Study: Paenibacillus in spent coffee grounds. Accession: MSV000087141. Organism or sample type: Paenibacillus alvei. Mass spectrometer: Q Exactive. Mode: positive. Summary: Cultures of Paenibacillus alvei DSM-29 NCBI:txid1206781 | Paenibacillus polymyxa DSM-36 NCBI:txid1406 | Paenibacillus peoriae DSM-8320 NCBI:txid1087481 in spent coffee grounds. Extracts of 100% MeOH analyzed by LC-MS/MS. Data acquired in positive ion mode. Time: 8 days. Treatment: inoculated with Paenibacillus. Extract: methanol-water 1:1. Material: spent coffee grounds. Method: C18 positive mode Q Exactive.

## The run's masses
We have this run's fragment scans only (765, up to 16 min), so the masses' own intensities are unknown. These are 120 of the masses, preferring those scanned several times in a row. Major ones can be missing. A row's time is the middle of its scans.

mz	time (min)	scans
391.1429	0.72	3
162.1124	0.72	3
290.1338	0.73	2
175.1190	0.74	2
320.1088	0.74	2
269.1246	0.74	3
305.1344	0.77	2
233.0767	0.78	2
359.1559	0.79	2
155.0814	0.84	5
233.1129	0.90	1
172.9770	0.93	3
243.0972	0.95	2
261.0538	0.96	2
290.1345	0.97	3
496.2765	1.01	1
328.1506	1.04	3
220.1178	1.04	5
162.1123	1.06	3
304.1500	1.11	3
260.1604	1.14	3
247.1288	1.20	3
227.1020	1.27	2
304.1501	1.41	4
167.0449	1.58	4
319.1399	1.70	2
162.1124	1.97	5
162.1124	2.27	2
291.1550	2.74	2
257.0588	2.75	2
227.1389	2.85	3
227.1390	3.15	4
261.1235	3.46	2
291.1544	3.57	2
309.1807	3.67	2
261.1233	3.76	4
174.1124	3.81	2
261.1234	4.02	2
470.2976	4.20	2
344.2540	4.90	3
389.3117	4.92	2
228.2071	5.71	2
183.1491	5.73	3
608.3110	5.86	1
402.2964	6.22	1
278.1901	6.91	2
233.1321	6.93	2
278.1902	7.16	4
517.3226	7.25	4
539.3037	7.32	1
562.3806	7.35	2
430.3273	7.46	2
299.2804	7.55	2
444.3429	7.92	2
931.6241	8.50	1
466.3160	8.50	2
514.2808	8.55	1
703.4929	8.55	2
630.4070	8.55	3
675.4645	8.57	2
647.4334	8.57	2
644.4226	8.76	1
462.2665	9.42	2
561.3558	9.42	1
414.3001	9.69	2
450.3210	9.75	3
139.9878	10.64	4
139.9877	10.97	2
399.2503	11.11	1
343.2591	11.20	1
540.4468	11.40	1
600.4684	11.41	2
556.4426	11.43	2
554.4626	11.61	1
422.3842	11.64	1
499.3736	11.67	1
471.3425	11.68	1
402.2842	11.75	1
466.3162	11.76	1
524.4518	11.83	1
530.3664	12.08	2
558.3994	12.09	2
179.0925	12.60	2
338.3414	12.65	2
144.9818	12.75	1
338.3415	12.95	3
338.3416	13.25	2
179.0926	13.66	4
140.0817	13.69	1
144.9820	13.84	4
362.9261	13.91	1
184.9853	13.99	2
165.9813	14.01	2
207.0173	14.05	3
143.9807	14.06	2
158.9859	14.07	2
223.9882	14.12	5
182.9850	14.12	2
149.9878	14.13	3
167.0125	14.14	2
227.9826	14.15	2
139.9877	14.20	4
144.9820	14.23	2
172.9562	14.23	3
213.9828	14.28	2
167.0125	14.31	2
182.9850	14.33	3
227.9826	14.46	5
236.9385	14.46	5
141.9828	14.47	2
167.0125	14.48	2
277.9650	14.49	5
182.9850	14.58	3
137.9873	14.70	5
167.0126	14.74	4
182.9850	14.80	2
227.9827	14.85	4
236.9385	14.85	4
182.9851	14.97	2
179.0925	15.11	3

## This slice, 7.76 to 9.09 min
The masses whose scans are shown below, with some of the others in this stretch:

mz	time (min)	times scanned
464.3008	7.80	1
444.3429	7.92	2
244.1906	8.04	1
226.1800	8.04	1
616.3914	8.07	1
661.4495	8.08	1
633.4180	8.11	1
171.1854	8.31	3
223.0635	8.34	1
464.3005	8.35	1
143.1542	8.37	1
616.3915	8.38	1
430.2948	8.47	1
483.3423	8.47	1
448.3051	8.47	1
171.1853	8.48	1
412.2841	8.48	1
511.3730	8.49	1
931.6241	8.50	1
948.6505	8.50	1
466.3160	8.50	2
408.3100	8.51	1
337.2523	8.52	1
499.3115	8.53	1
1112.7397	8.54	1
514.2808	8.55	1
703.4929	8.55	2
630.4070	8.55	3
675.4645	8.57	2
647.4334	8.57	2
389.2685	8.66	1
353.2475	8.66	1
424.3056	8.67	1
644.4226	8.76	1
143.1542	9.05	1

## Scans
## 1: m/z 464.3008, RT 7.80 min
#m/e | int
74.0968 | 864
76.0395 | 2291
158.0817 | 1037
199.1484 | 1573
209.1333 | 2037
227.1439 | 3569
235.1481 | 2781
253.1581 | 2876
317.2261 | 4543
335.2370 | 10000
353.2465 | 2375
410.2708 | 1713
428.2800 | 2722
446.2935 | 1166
Tentatively 7-oxo-glycodeoxycholate, CC(CCC(=O)NCC(=O)O)C1CCC2C3C(=O)CC4CC(O)CCC4(C)C3CC(O)C12C or a related isomer (C26H41NO6, [M+H]+). (p = 0.52). Class: Steroids and steroid derivatives.
Candidates for C26H41NO6 [M+H]+, with the chance of each: 7-oxo-glycodeoxycholate, CC(CCC(=O)NCC(=O)O)C1CCC2C3C(=O)CC4CC(O)CCC4(C)C3CC(O)C12C: 0.32; none of these: 0.68
Peaks: 428.2800 = C26H38NO4+ (loss of 2 H2O); 353.2465 = C24H33O2+; 335.2370 = C24H31O+; 317.2261 = C24H29+; 253.1581 = C18H21O+; 235.1481 = C18H19+; 227.1439 = C16H19O+; 209.1333 = C16H17+; 199.1484 = C15H19+; 158.0817 = C7H12NO3+; 76.0395 = C2H6NO2+; 74.0968 = C4H12N+

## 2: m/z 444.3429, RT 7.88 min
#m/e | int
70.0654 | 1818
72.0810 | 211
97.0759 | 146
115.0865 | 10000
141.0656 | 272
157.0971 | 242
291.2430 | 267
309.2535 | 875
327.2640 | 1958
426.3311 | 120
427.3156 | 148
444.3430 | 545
Likely formula C23H45N3O5 ([M+H]+, ion C23H46N3O5+). (p = 0.99). Class: Carboxylic acids and derivatives.
Candidates for C23H45N3O5 [M+H]+, with the chance of each: CCCCCCCCCCC(O)CC(=O)NC(CCCN)C(=O)NC(C(=O)O)C(C)C (in silico): 0.18; none of these: 0.82
Peaks: 444.3430 = C23H46N3O5+ (precursor); 327.2640 = C18H35N2O3+ (loss of C5H11NO2); 309.2535 = C18H33N2O2+ (loss of C5H13NO3); 115.0865 = C5H11N2O+; 70.0654 = C4H8N+

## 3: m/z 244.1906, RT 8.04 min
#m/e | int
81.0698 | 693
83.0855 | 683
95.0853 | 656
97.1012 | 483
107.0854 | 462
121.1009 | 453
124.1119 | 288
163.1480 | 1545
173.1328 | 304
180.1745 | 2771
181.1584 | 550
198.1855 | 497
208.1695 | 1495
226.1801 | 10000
Likely formula C13H25NO3 ([M+H]+, ion C13H26NO3+). (p = 0.99).
Candidates for C13H25NO3 [M+H]+, with the chance of each: 13-amino-13-oxotridecanoic acid, NC(=O)CCCCCCCCCCCC(=O)O (in silico): 0.21; none of these: 0.79
Peaks: 226.1801 = C13H24NO2+ (loss of H2O); 208.1695 = C13H22NO+ (loss of 2 H2O); 198.1855 = C12H24NO+ (loss of CH2O2); 181.1584 = C12H21O+ (loss of CH5NO2); 180.1745 = C12H22N+ (loss of CH2O2 + H2O); 163.1480 = C12H19+; 121.1009 = C9H13+; 107.0854 = C8H11+; 97.1012 = C7H13+ (loss of C6H13NO3); 95.0853 = C7H11+ (loss of C6H15NO3); 83.0855 = C6H11+ (loss of C7H15NO3); 81.0698 = C6H9+ (loss of C7H17NO3)

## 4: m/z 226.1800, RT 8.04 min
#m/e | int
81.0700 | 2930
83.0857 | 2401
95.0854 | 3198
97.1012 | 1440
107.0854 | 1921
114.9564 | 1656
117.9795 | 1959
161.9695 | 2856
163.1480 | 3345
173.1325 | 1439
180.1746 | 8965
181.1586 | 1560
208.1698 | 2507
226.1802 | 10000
Elutes with scan 3, and the two masses fit one molecule, C13H25NO3, as [M+H]+ there and [M+H-H2O]+ here. So this ion is probably C13H24NO2+.
Peaks: 226.1802 = C13H24NO2+ (precursor); 208.1698 = C13H22NO+ (loss of H2O); 181.1586 = C12H21O+ (loss of CH3NO); 180.1746 = C12H22N+ (loss of CH2O2); 173.1325 = C13H17+ (loss of 2 H2O + NH3); 163.1480 = C12H19+ (loss of CH5NO2); 107.0854 = C8H11+ (loss of C5H13NO2); 97.1012 = C7H13+ (loss of C6H11NO2); 95.0854 = C7H11+ (loss of C6H13NO2); 83.0857 = C6H11+ (loss of C7H13NO2); 81.0700 = C6H9+ (loss of C7H15NO2)

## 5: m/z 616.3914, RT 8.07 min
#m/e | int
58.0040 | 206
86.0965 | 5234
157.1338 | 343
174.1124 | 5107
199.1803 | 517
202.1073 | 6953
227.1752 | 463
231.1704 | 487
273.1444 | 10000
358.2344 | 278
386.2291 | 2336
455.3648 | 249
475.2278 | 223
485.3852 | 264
Unknown.

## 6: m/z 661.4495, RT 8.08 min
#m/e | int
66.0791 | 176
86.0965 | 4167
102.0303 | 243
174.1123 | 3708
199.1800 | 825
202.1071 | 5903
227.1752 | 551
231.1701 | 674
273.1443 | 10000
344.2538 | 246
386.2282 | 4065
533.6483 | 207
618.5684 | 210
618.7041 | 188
No confident match or formula.

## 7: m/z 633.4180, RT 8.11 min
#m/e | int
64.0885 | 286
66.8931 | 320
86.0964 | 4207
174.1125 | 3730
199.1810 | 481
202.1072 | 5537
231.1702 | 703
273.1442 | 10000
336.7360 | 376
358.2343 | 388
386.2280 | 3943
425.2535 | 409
Unassigned.

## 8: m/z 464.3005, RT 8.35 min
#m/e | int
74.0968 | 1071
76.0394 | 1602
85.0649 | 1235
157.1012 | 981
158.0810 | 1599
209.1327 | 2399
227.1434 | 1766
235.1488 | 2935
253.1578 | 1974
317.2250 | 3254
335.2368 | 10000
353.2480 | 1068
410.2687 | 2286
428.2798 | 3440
Tentatively 7-oxo-glycodeoxycholate, CC(CCC(=O)NCC(=O)O)C1CCC2C3C(=O)CC4CC(O)CCC4(C)C3CC(O)C12C or a related isomer (C26H41NO6, [M+H]+). (p = 0.52).
Candidates for C26H41NO6 [M+H]+, with the chance of each: 7-oxo-glycodeoxycholate, CC(CCC(=O)NCC(=O)O)C1CCC2C3C(=O)CC4CC(O)CCC4(C)C3CC(O)C12C: 0.30; none of these: 0.70
Peaks: 428.2798 = C26H38NO4+ (loss of 2 H2O); 410.2687 = C26H36NO3+ (loss of 3 H2O); 353.2480 = C24H33O2+; 335.2368 = C24H31O+; 253.1578 = C18H21O+; 235.1488 = C18H19+; 227.1434 = C16H19O+; 209.1327 = C16H17+; 158.0810 = C7H12NO3+; 157.1012 = C12H13+; 85.0649 = C5H9O+; 76.0394 = C2H6NO2+; 74.0968 = C4H12N+

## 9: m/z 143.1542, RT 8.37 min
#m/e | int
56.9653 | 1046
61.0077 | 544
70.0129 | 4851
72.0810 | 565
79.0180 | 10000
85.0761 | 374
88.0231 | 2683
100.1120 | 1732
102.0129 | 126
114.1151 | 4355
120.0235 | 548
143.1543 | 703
Ion formula probably C8H19N2+. This spectrum alone may not be enough to confirm it. Much of the strong signal is not assigned to this ion.

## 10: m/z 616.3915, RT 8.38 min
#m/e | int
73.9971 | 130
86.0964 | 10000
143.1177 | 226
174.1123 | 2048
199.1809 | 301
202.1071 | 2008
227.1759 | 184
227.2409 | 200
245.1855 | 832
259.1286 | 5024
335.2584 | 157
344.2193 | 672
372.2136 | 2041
No confident match or formula.

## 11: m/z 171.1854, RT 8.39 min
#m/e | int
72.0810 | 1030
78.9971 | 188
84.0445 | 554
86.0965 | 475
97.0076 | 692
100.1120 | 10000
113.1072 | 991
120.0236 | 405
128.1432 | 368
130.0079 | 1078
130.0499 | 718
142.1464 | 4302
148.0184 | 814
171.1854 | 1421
Likely formula C10H22N2 ([M+H]+, ion C10H23N2+). (p = 0.73).
Peaks: 171.1854 = C10H23N2+ (precursor); 113.1072 = C6H13N2+ (loss of C4H10); 100.1120 = C6H14N+ (loss of C4H9N); 86.0965 = C5H12N+ (loss of C5H11N); 72.0810 = C4H10N+ (loss of C6H13N)

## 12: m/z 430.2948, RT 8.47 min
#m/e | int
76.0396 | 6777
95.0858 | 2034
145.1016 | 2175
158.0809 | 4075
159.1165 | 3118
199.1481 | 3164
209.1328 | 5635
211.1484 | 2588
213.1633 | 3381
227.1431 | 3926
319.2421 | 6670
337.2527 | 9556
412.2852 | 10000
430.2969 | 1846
The ion is C26H40NO4+. (p = 1.00).
Peaks: 430.2969 = C26H40NO4+ (precursor); 412.2852 = C26H38NO3+ (loss of H2O); 337.2527 = C24H33O+ (loss of C2H7NO3); 319.2421 = C24H31+; 227.1431 = C16H19O+; 213.1633 = C16H21+; 211.1484 = C16H19+; 209.1328 = C16H17+; 199.1481 = C15H19+; 159.1165 = C12H15+; 158.0809 = C7H12NO3+; 145.1016 = C11H13+; 95.0858 = C7H11+; 76.0396 = C2H6NO2+

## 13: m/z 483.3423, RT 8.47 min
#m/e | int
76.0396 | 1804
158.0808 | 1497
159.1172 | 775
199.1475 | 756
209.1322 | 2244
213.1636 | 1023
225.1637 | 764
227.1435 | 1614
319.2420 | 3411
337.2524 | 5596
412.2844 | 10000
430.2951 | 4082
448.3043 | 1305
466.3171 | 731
Tentative: glycocholic acid (C26H43NO6, [M+NH4]+), CC(CCC(=O)NCC(=O)O)C1CCC2C3C(O)CC4CC(O)CCC4(C)C3CC(O)C12C, or a close isomer. Class: Steroids and steroid derivatives.
Peaks: 430.2951 = C26H40NO4+ (loss of 2 H2O + NH3); 412.2844 = C26H38NO3+; 337.2524 = C24H33O+; 319.2420 = C24H31+; 227.1435 = C16H19O+; 225.1637 = C17H21+; 213.1636 = C16H21+; 209.1322 = C16H17+; 199.1475 = C15H19+; 159.1172 = C12H15+; 158.0808 = C7H12NO3+; 76.0396 = C2H6NO2+

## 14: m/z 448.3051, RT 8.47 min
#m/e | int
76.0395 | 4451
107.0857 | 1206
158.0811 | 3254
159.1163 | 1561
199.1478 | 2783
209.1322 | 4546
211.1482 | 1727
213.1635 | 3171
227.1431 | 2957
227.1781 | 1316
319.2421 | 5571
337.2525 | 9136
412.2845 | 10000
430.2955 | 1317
Comes out with scan 13, and together they fit one molecule, C26H43NO6, as [M+NH4]+ there and [M+H-H2O]+ here. The ion is then C26H42NO5+.
Peaks: 430.2955 = C26H40NO4+ (loss of H2O); 412.2845 = C26H38NO3+ (loss of 2 H2O); 337.2525 = C24H33O+; 319.2421 = C24H31+; 227.1431 = C16H19O+; 213.1635 = C16H21+; 211.1482 = C16H19+; 209.1322 = C16H17+; 199.1478 = C15H19+; 159.1163 = C12H15+; 158.0811 = C7H12NO3+; 107.0857 = C8H11+; 76.0395 = C2H6NO2+

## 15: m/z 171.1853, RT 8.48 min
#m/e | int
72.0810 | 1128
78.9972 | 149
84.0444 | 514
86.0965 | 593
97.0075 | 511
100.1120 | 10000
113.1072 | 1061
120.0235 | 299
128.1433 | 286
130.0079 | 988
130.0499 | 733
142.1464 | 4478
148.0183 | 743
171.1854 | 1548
Likely formula C10H22N2 ([M+H]+, ion C10H23N2+). (p = 0.73).
Peaks: 171.1854 = C10H23N2+ (precursor); 113.1072 = C6H13N2+ (loss of C4H10); 100.1120 = C6H14N+ (loss of C4H9N); 86.0965 = C5H12N+ (loss of C5H11N); 72.0810 = C4H10N+ (loss of C6H13N)

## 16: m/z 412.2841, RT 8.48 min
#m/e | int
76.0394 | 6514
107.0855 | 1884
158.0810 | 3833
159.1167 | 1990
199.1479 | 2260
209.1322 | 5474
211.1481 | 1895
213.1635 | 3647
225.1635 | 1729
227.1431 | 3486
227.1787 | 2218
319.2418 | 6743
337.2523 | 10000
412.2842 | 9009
The ion is C26H38NO3+. (p = 0.99).
Peaks: 412.2842 = C26H38NO3+ (precursor); 337.2523 = C24H33O+ (loss of C2H5NO2); 319.2418 = C24H31+ (loss of C2H7NO3); 227.1787 = C17H23+ (loss of C9H15NO3); 227.1431 = C16H19O+ (loss of C10H19NO2); 225.1635 = C17H21+ (loss of C9H17NO3); 213.1635 = C16H21+ (loss of C10H17NO3); 211.1481 = C16H19+; 209.1322 = C16H17+; 199.1479 = C15H19+; 159.1167 = C12H15+; 158.0810 = C7H12NO3+; 107.0855 = C8H11+; 76.0394 = C2H6NO2+

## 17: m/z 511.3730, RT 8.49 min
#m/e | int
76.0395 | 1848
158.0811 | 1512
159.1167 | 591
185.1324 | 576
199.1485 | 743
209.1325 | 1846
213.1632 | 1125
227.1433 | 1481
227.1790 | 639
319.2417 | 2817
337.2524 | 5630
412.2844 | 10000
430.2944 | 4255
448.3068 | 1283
Likely formula C28H47NO6 ([M+NH4]+, ion C28H51N2O6+). (p = 0.83). Class: Steroids and steroid derivatives.
Peaks: 448.3068 = C26H42NO5+; 430.2944 = C26H40NO4+; 412.2844 = C26H38NO3+; 227.1790 = C17H23+; 227.1433 = C16H19O+; 213.1632 = C16H21+; 209.1325 = C16H17+; 199.1485 = C15H19+; 185.1324 = C14H17+; 159.1167 = C12H15+; 158.0811 = C7H12NO3+; 76.0395 = C2H6NO2+

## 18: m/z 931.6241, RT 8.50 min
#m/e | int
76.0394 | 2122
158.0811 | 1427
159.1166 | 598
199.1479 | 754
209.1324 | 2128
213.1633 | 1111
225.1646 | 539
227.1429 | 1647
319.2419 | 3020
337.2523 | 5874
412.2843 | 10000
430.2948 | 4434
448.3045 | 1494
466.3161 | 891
Comes out with scan 13, and the two masses fit one molecule, C26H43NO6, as [M+NH4]+ there and [2M+H]+ here. The ion is then C52H87N2O12+.
Peaks: 466.3161 = C26H44NO6+; 448.3045 = C26H42NO5+; 430.2948 = C26H40NO4+; 412.2843 = C26H38NO3+; 337.2523 = C24H33O+; 319.2419 = C24H31+; 227.1429 = C16H19O+; 225.1646 = C17H21+; 213.1633 = C16H21+; 209.1324 = C16H17+; 199.1479 = C15H19+; 159.1166 = C12H15+; 158.0811 = C7H12NO3+; 76.0394 = C2H6NO2+

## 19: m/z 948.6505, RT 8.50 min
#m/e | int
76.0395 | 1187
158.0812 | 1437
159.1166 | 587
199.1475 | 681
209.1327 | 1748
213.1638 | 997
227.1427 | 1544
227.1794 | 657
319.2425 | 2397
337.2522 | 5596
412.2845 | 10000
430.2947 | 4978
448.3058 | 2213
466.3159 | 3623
Comes out with scan 13, and the two masses fit one molecule, C26H43NO6, as [M+NH4]+ there and [2M+NH4]+ here. Tentatively glycocholic acid, CC(CCC(=O)NCC(=O)O)C1CCC2C3C(O)CC4CC(O)CCC4(C)C3CC(O)C12C (C26H43NO6, [2M+NH4]+). (p = 0.62). Class: Steroids and steroid derivatives. Another ion of the same compound would help confirm this.
Peaks: 466.3159 = C26H44NO6+; 448.3058 = C26H42NO5+; 430.2947 = C26H40NO4+; 412.2845 = C26H38NO3+; 337.2522 = C24H33O+; 319.2425 = C24H31+; 227.1794 = C17H23+; 227.1427 = C16H19O+; 213.1638 = C16H21+; 209.1327 = C16H17+; 199.1475 = C15H19+; 159.1166 = C12H15+; 158.0812 = C7H12NO3+; 76.0395 = C2H6NO2+

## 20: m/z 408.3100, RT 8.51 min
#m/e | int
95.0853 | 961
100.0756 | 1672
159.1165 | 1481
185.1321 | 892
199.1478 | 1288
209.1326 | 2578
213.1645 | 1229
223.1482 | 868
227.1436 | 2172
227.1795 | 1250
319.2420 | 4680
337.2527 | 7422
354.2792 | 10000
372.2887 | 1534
Level 3: related to the [M+H]+ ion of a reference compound, CC(CCC(=O)OCCN)C1CCC2C3C(O)CC4CC(O)CCC4(C)C3CC(O)C12C, with -C2H4O (-44.0262 Da). Ion C24H42NO4+, neutral C24H41NO4. Treat the relationship as a lead only.
Peaks: 372.2887 = C24H38NO2+ (loss of 2 H2O); 354.2792 = C24H36NO+ (loss of 3 H2O); 337.2527 = C24H33O+; 319.2420 = C24H31+; 223.1482 = C17H19+; 213.1645 = C16H21+; 209.1326 = C16H17+; 199.1478 = C15H19+; 185.1321 = C14H17+; 159.1165 = C12H15+; 100.0756 = C5H10NO+; 95.0853 = C7H11+

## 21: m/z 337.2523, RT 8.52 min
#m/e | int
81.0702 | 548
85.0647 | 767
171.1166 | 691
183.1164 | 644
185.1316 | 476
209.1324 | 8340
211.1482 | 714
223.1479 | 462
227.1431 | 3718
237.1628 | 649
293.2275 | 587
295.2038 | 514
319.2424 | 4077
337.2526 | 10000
Ion formula probably C24H33O+. May be an in-source fragment. (p = 0.84).
Peaks: 337.2526 = C24H33O+ (precursor); 319.2424 = C24H31+ (loss of H2O); 237.1628 = C18H21+ (loss of C6H12O); 227.1431 = C16H19O+ (loss of C8H14); 223.1479 = C17H19+ (loss of C7H14O); 211.1482 = C16H19+ (loss of C8H14O); 209.1324 = C16H17+ (loss of C8H16O); 185.1316 = C14H17+ (loss of C10H16O); 183.1164 = C14H15+ (loss of C10H18O); 171.1166 = C13H15+ (loss of C11H18O); 85.0647 = C5H9O+; 81.0702 = C6H9+

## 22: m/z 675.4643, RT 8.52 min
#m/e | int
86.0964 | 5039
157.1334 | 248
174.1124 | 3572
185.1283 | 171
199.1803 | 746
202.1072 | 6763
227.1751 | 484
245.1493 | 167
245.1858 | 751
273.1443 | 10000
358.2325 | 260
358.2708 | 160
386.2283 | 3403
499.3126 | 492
Unassigned.

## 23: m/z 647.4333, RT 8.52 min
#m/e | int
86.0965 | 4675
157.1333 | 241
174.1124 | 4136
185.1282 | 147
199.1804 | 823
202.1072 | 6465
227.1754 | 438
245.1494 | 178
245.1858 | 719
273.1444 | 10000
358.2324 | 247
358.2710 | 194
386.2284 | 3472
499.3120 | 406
Not annotated.

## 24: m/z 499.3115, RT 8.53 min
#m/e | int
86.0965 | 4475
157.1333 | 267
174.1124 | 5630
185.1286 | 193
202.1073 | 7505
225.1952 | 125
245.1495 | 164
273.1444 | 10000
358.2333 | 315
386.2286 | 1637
Formula candidates: C24H43N4O7+ 0.16.

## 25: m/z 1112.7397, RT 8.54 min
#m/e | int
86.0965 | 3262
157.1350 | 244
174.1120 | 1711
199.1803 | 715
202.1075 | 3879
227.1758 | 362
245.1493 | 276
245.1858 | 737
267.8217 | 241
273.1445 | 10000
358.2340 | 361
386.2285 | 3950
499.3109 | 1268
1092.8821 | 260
Not annotated.

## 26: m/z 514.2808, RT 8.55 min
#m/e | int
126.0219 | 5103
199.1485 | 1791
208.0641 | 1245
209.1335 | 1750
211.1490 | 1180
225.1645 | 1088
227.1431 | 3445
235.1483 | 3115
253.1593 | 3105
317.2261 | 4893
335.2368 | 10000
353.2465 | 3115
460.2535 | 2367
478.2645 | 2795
Tentatively 7-oxo-taurodeoxycholate, CC(CCC(=O)NCCS(=O)(=O)O)C1CCC2C3C(=O)CC4CC(O)CCC4(C)C3CC(O)C12C or a related isomer (C26H43NO7S, [M+H]+). (p = 0.52). Class: Steroids and steroid derivatives.
Candidates for C26H43NO7S [M+H]+, with the chance of each: 7-oxo-taurodeoxycholate, CC(CCC(=O)NCCS(=O)(=O)O)C1CCC2C3C(=O)CC4CC(O)CCC4(C)C3CC(O)C12C: 0.43; none of these: 0.57
Peaks: 353.2465 = C24H33O2+; 335.2368 = C24H31O+; 317.2261 = C24H29+; 253.1593 = C18H21O+; 235.1483 = C18H19+; 227.1431 = C16H19O+; 225.1645 = C17H21+; 211.1490 = C16H19+; 208.0641 = C7H14NO4S+; 199.1485 = C15H19+; 126.0219 = C2H8NO3S+

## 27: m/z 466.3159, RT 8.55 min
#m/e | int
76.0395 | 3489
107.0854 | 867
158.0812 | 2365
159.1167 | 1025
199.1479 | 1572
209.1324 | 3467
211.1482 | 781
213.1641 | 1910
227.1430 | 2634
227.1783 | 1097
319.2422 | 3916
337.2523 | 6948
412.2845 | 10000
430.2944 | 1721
Comes out with scan 13, and the two masses fit one molecule, C26H43NO6, as [M+NH4]+ there and [M+H]+ here. Level 2: glycocholic acid | C26H43NO6 | [M+H]+ | CC(CCC(=O)NCC(=O)O)C1CCC2C3C(O)CC4CC(O)CCC4(C)C3CC(O)C12C.
Peaks: 430.2944 = C26H40NO4+ (loss of 2 H2O); 412.2845 = C26H38NO3+ (loss of 3 H2O); 337.2523 = C24H33O+; 319.2422 = C24H31+; 227.1430 = C16H19O+; 213.1641 = C16H21+; 211.1482 = C16H19+; 209.1324 = C16H17+; 199.1479 = C15H19+; 159.1167 = C12H15+; 158.0812 = C7H12NO3+ from *C(C)CCC(=O)NCC(=O)O; 107.0854 = C8H11+; 76.0395 = C2H6NO2+

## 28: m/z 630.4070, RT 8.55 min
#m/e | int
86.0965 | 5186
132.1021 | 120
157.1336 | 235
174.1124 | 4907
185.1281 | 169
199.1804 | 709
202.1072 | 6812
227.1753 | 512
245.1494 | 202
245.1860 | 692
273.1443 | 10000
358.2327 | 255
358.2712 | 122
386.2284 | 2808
Unassigned.

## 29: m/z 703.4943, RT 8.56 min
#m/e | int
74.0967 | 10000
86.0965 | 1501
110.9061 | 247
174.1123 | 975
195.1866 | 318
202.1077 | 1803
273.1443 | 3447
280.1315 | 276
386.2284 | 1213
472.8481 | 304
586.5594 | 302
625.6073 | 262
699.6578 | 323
No annotation.

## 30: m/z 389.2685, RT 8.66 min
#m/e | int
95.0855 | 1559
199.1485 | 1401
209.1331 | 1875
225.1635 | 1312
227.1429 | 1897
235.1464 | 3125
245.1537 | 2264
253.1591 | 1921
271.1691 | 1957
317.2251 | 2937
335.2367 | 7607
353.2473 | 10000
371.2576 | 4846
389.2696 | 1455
The ion is C24H37O4+. (p = 1.00). Class: Steroids and steroid derivatives.
Peaks: 389.2696 = C24H37O4+ (precursor); 371.2576 = C24H35O3+ (loss of H2O); 353.2473 = C24H33O2+ (loss of 2 H2O); 335.2367 = C24H31O+ (loss of 3 H2O); 271.1691 = C18H23O2+ (loss of C6H14O2); 245.1537 = C16H21O2+ (loss of C8H16O2); 227.1429 = C16H19O+ (loss of C8H18O3); 225.1635 = C17H21+ (loss of C7H16O4); 209.1331 = C16H17+; 199.1485 = C15H19+ (loss of C9H18O4); 95.0855 = C7H11+

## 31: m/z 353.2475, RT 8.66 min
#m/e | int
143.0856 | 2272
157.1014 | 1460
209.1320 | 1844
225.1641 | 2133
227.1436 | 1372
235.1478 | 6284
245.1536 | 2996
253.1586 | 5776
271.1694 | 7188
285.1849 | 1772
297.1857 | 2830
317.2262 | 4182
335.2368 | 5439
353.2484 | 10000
The ion is C24H33O2+. (p = 0.99). Class: Steroids and steroid derivatives. May be an in-source fragment.
Peaks: 353.2484 = C24H33O2+ (precursor); 335.2368 = C24H31O+ (loss of H2O); 317.2262 = C24H29+ (loss of 2 H2O); 297.1857 = C20H25O2+ (loss of C4H8); 285.1849 = C19H25O2+ (loss of C5H8); 271.1694 = C18H23O2+ (loss of C6H10); 253.1586 = C18H21O+ (loss of C6H12O); 245.1536 = C16H21O2+ (loss of C8H12); 235.1478 = C18H19+ (loss of C6H14O2); 227.1436 = C16H19O+ (loss of C8H14O); 225.1641 = C17H21+ (loss of C7H12O2); 209.1320 = C16H17+ (loss of C8H16O2); 157.1014 = C12H13+ (loss of C12H20O2); 143.0856 = C11H11+

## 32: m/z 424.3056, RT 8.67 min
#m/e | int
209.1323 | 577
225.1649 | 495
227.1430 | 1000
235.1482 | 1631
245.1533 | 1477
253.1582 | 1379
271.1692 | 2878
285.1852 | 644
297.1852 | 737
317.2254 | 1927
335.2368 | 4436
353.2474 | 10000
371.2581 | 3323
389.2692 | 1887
Tentatively 7-Ketodeoxycholic acid, CC(CCC(=O)O)C1CCC2C3C(=O)CC4CC(O)CCC4(C)C3CC(O)C12C (C24H38O5, [M+NH4]+). (p = 0.65).
Candidates for C24H38O5 [M+NH4]+, with the chance of each: 7-Ketodeoxycholic acid, CC(CCC(=O)O)C1CCC2C3C(=O)CC4CC(O)CCC4(C)C3CC(O)C12C: 0.65; none of these: 0.35
Peaks: 389.2692 = C24H37O4+ (loss of H2O + NH3); 371.2581 = C24H35O3+ (loss of 2 H2O + NH3); 353.2474 = C24H33O2+; 335.2368 = C24H31O+; 227.1430 = C16H19O+; 209.1323 = C16H17+

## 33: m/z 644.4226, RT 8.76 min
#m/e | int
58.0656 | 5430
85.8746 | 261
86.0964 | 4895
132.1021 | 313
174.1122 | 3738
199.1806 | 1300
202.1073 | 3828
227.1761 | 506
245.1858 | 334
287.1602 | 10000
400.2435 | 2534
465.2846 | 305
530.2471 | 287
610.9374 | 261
Not annotated.

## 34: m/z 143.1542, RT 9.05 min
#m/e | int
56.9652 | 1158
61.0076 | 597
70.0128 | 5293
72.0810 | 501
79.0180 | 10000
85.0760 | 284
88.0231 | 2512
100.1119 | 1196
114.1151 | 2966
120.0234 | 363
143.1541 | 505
Ion formula probably C8H19N2+. This spectrum alone may not be enough to confirm it. Much of the strong signal is not assigned to this ion.

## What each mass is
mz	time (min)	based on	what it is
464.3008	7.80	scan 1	tentatively 7-oxo-glycodeoxycholate or an isomer, C26H41NO6 [M+H]+
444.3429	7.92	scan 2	probably C23H45N3O5 [M+H]+
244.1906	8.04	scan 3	probably C13H25NO3 [M+H]+
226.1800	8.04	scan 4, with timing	probably [M+H-H2O]+ of the molecule that gives 244.1906 (C13H25NO3)
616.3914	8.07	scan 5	unlabelled
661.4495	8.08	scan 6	unlabelled
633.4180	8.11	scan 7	unlabelled
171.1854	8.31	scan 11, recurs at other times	probably C10H22N2 [M+H]+ (perhaps background, or a peak's tail)
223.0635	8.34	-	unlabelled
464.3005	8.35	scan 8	tentatively 7-oxo-glycodeoxycholate or an isomer, C26H41NO6 [M+H]+
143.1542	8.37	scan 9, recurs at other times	tentatively C8H19N2+ (the spectrum may be mixed) (perhaps background, or a peak's tail)
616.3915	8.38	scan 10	unlabelled
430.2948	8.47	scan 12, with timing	probably [M+H-2H2O]+ of the molecule that gives 466.3160 (putatively glycocholic acid)
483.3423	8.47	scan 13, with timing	probably [M+NH4]+ of the molecule that gives 466.3160 (putatively glycocholic acid)
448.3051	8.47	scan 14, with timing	probably [M+H-H2O]+ of the molecule that gives 466.3160 (putatively glycocholic acid)
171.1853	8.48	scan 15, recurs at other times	probably C10H22N2 [M+H]+ (perhaps background, or a peak's tail)
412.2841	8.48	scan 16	C26H38NO3+
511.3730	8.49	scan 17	probably C28H47NO6 [M+NH4]+
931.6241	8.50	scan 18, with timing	probably [2M+H]+ of the molecule that gives 466.3160 (putatively glycocholic acid)
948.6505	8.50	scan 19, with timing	probably [2M+NH4]+ of the molecule that gives 466.3160 (putatively glycocholic acid)
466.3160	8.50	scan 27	putatively glycocholic acid, C26H43NO6 [M+H]+
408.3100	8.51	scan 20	probably C24H41NO4 [M+H]+
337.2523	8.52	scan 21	tentatively C24H33O+
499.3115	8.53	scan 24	unlabelled
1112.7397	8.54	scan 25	unlabelled
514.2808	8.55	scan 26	tentatively 7-oxo-taurodeoxycholate or an isomer, C26H43NO7S [M+H]+
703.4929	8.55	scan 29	unlabelled
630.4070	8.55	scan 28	unlabelled
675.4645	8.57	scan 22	unlabelled
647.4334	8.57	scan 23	unlabelled
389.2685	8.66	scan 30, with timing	probably [M+H-H2O]+ of the molecule that gives 424.3056 (tentatively 7-Ketodeoxycholic acid)
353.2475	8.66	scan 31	C24H33O2+
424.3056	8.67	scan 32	tentatively 7-Ketodeoxycholic acid, C24H38O5 [M+NH4]+
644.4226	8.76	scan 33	unlabelled
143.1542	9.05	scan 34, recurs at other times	tentatively C8H19N2+ (the spectrum may be mixed) (perhaps background, or a peak's tail)

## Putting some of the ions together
- At 8.04 min, 2 masses probably come from one molecule, C13H25NO3: 244.1906 [M+H]+ and 226.1800 [M+H-H2O]+.
- At 8.50 min, 6 masses probably come from one molecule, putatively glycocholic acid (C26H43NO6): 466.3160 [M+H]+, 483.3423 [M+NH4]+, 448.3051 [M+H-H2O]+, 430.2948 [M+H-2H2O]+, 931.6241 [2M+H]+ and 948.6505 [2M+NH4]+.
- At 8.67 min, 2 masses probably come from one molecule, tentatively 7-Ketodeoxycholic acid (C24H38O5): 424.3056 [M+NH4]+ and 389.2685 [M+H-H2O]+.